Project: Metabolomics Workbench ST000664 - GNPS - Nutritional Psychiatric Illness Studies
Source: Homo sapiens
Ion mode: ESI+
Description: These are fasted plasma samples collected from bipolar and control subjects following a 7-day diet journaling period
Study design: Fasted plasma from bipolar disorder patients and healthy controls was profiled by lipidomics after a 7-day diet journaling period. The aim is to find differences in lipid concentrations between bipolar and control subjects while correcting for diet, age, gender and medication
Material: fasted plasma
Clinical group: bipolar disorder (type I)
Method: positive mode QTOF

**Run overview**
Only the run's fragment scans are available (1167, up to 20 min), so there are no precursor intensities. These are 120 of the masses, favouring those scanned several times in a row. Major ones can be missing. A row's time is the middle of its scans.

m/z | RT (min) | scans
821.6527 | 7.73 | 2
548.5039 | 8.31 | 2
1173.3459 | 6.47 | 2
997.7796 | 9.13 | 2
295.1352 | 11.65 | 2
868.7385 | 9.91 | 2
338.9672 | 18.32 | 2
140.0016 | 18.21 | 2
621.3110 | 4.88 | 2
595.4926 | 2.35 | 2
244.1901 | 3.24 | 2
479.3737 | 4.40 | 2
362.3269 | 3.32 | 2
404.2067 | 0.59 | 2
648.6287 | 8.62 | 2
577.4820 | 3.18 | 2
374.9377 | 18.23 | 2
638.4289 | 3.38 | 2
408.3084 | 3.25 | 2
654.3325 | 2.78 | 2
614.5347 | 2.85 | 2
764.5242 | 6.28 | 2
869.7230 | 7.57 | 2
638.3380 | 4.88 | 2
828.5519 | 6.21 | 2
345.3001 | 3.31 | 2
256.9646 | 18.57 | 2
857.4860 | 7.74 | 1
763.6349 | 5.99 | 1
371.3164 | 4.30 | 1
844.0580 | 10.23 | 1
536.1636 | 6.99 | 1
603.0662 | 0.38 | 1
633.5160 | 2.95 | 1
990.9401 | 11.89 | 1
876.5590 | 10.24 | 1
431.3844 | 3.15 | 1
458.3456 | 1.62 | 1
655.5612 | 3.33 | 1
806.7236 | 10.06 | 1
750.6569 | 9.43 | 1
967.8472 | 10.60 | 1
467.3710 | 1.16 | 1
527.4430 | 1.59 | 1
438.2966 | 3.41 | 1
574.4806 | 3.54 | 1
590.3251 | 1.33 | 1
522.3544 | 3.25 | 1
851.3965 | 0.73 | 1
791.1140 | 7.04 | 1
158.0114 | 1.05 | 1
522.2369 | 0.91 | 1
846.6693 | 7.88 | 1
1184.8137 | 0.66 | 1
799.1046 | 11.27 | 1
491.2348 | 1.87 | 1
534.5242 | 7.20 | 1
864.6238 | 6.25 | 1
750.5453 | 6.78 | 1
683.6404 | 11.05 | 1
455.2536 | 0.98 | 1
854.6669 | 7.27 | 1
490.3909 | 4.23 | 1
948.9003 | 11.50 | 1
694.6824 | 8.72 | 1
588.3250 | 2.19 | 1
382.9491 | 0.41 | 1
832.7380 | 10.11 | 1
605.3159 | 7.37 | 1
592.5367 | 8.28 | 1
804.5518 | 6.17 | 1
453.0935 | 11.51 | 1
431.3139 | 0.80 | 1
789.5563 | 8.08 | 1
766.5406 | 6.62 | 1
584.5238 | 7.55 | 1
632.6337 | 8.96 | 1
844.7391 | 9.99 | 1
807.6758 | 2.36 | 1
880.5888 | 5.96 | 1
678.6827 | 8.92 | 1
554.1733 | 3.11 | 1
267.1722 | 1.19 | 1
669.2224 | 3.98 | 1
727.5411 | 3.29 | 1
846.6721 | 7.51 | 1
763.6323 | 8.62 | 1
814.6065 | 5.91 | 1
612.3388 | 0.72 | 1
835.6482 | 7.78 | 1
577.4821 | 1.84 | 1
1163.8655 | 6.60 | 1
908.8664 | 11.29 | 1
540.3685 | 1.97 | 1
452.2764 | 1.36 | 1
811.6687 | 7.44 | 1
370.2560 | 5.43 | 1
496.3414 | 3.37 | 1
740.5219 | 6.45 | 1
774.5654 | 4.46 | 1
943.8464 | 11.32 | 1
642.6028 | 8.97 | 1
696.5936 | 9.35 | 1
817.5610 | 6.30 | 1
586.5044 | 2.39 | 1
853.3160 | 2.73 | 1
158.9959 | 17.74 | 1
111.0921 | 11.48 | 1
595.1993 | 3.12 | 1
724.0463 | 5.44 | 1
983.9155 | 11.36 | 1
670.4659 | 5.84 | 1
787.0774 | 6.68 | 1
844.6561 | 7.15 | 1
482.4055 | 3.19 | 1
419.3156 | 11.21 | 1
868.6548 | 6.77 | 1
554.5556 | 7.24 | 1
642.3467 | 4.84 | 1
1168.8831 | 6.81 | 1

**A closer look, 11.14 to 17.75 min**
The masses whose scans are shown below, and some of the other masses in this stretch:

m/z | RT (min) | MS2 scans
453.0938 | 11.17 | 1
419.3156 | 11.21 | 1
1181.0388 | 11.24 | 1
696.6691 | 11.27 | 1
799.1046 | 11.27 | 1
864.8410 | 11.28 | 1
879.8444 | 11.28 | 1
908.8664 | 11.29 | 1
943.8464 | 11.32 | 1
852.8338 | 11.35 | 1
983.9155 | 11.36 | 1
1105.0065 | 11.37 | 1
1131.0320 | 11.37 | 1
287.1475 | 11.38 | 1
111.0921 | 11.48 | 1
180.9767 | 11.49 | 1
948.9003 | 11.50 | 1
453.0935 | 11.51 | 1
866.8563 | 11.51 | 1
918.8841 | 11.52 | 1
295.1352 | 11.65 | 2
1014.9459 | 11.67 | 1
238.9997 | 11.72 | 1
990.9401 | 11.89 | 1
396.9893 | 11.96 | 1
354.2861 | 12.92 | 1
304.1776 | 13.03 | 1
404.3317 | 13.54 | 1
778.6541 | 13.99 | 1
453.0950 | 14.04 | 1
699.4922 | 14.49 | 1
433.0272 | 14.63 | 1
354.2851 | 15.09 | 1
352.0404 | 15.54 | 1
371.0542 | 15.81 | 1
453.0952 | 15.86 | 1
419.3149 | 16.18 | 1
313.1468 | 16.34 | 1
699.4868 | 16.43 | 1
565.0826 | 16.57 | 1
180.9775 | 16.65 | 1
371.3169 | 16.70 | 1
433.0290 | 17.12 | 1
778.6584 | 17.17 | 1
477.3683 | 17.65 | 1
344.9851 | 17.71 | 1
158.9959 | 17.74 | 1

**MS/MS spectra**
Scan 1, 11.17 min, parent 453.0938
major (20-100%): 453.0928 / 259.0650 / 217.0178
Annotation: Candidate ion formulas, none certain: C14H23N4O9P2+ 0.27. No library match.

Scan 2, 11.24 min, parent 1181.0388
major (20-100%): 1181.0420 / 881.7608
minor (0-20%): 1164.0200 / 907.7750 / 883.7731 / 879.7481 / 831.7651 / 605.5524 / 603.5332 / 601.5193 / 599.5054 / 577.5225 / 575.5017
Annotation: Ion formula probably C75H138NO8+. Confidence 0.65.
Assigned peaks: m/z 879.7481 C57H99O6+; m/z 881.7608 C57H101O6+; m/z 883.7731 C57H103O6+; m/z 907.7750 C59H103O6+; m/z 1164.0200 C75H135O8+ (loss of NH3); m/z 1181.0420 precursor

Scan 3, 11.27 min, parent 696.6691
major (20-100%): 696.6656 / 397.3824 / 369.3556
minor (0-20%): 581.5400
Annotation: Tentatively the lipid CE 20:1 (C47H82O2, [M+NH4]+). This scan alone may not settle the call. Confidence 0.82.
Assigned peaks: m/z 397.3824 C29H49+; m/z 696.6656 precursor

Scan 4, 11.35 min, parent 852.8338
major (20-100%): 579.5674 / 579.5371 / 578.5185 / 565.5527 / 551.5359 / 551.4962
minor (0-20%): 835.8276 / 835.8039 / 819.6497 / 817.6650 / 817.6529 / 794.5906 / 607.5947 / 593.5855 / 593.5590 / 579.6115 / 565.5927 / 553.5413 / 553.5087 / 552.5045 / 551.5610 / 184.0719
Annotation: Ion formula probably C54H110NO5+.

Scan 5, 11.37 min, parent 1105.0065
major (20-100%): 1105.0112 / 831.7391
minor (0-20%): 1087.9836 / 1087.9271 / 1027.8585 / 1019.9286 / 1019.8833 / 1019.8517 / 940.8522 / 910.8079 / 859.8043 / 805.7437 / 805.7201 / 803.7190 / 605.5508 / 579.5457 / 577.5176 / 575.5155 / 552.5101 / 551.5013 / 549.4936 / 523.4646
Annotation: Mass differences fit NH3 to 1087.9836. No confident formula. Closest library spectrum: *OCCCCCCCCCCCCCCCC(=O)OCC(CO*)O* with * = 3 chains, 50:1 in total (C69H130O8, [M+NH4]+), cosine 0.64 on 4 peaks; too weak to name it.

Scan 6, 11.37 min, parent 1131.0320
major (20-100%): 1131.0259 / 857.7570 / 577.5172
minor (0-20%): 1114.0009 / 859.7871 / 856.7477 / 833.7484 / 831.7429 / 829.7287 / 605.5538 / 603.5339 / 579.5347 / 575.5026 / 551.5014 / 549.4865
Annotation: Likely formula C71H132O8 ([M+NH4]+, ion C71H136NO8+). Confidence 0.83. Likely class: Glycerolipids.
Assigned peaks: m/z 829.7287 C53H97O6+; m/z 831.7429 C53H99O6+; m/z 857.7570 C55H101O6+; m/z 1114.0009 C71H133O8+ (loss of NH3); m/z 1131.0259 precursor

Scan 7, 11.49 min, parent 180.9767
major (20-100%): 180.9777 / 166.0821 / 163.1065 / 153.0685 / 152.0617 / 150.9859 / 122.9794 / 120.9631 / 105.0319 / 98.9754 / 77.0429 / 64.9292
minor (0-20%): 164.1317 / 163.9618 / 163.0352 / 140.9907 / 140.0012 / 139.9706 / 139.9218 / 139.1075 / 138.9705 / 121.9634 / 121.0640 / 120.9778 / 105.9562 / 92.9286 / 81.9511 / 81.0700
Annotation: Reads as inorganic or metal-containing ion. Confidence 0.80.

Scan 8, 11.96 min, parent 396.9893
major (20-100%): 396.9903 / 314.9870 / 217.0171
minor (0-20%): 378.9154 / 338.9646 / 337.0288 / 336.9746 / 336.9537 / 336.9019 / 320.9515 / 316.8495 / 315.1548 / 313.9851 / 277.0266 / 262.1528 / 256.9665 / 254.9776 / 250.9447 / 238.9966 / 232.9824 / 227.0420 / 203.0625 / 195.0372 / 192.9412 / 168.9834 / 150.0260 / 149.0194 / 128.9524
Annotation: Reads as inorganic or metal-containing ion. Confidence 0.65.

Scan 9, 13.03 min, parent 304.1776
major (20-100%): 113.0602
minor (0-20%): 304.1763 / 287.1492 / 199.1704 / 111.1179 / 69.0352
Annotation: [M+NH4]+ of C14H22O6, probably C=C(C)C(=O)OCCOCCOCCOC(=O)C(=C)C. Confidence 0.79. Likely class: Carboxylic acids and derivatives.
Assigned peaks: m/z 113.0602 C6H9O2+ (*CCOC(=O)C(=C)C); m/z 287.1492 C14H23O6+ (loss of NH3); m/z 304.1763 precursor
Structure candidates for C14H22O6 [M+NH4]+, most likely first: C=C(C)C(=O)OCCOCCOCCOC(=O)C(=C)C (0.79); none of these (0.21)

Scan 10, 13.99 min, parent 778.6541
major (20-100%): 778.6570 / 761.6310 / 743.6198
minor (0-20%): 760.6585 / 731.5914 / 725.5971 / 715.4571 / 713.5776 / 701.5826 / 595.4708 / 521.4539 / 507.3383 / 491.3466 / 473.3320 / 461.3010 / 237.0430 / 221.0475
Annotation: Mass differences fit NH3 to 761.6310, H2O + NH3 to 743.6198. No confident formula. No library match.

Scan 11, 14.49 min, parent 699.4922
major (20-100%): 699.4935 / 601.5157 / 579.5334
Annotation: Ion formula probably C37H73NaO8P+. This scan alone may not settle the call. Confidence 0.70.
Assigned peaks: m/z 579.5334 C35H72NaO4+; m/z 601.5157 C37H70NaO4+ (loss of H3PO4); m/z 699.4935 precursor

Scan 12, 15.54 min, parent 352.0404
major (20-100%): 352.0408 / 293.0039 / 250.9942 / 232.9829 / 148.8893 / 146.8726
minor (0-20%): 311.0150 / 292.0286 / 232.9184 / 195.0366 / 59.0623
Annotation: Candidate ion formulas, none certain: C16H15ClNO4S+ 0.08. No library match.

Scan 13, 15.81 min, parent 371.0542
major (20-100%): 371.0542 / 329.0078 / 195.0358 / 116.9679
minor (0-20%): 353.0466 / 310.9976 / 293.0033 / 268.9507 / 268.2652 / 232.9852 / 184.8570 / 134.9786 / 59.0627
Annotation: Reads as metal adduct ion. Confidence 0.78.

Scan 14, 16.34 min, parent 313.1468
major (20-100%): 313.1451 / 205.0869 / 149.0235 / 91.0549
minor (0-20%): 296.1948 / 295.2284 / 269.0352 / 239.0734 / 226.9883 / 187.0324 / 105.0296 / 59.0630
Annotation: Low-mass fragments fit 91.0549 C7H7+. Commonly read as 91.0549 (benzyl or tropylium), though other structures fit. Candidate ion formulas, none certain: C16H25O4S+ 0.21. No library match.

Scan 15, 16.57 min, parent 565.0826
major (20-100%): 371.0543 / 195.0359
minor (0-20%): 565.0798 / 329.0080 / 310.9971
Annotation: Candidate ion formulas, none certain: C27H22N2O8PS+ 0.13. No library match.

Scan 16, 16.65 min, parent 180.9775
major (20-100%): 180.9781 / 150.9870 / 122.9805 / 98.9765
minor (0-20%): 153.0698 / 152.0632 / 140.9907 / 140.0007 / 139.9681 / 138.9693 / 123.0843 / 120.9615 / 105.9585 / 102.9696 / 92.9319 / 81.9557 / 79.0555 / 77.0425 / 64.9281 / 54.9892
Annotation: Reads as inorganic or metal-containing ion. Confidence 0.80.

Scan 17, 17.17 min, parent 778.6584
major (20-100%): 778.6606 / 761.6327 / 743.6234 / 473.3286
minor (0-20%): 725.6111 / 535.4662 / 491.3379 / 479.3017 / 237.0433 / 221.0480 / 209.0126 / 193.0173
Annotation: Mass differences fit NH3 to 761.6327, H2O + NH3 to 743.6234. No confident formula. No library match.

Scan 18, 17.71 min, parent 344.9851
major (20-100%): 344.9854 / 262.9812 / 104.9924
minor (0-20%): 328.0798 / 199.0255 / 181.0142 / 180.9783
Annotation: Candidate ion formulas, none certain: C11H9N2O7S2+ 0.64. If right, neutral C11H8N2O7S2, [M+H]+. Under C11H9N2O7S2+: assigned product ions: 262.9812 C7H7N2O5S2+, 180.9783 C8H5OS2+. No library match.

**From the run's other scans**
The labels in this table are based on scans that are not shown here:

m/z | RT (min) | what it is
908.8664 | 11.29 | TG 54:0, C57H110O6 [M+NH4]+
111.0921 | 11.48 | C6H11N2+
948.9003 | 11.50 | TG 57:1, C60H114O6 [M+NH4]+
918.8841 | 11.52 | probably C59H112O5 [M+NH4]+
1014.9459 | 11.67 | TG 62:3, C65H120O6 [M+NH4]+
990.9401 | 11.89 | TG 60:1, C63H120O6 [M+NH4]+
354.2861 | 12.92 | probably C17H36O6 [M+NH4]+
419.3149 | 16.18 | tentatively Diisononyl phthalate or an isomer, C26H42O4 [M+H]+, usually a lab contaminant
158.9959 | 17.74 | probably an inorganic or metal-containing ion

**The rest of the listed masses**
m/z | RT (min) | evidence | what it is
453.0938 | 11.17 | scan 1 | unassigned
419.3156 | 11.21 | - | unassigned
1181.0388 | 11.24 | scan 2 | tentatively C75H138NO8+
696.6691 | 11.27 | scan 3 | tentatively CE 20:1, C47H82O2 [M+NH4]+
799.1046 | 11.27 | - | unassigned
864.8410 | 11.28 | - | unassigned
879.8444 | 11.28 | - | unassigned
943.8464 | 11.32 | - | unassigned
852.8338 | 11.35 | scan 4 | tentatively C54H110NO5+
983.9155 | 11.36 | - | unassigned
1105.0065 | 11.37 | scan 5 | unassigned
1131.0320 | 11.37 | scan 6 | probably C71H132O8 [M+NH4]+
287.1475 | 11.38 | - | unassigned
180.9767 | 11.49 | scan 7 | probably an inorganic or metal-containing ion
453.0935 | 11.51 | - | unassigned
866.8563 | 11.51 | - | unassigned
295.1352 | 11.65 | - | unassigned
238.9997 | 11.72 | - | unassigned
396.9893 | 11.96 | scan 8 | probably an inorganic or metal-containing ion
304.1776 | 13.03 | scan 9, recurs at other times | likely C=C(C)C(=O)OCCOCCOCCOC(=O)C(=C)C, C14H22O6 [M+NH4]+, usually a lab contaminant (perhaps background, or a peak's tail)
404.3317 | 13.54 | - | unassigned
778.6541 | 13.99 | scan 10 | unassigned
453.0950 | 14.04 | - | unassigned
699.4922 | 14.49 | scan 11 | tentatively C37H73NaO8P+
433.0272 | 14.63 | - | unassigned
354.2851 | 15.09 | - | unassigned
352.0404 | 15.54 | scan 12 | unassigned
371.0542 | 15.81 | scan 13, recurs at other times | probably a metal adduct ion (perhaps background, or a peak's tail)
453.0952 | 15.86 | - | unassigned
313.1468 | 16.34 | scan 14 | unassigned
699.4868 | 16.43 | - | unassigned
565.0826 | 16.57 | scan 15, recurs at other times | unassigned (perhaps background, or a peak's tail)
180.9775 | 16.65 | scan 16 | probably an inorganic or metal-containing ion
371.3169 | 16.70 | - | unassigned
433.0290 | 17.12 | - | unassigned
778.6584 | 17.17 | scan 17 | unassigned
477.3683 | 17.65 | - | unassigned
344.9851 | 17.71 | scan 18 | unassigned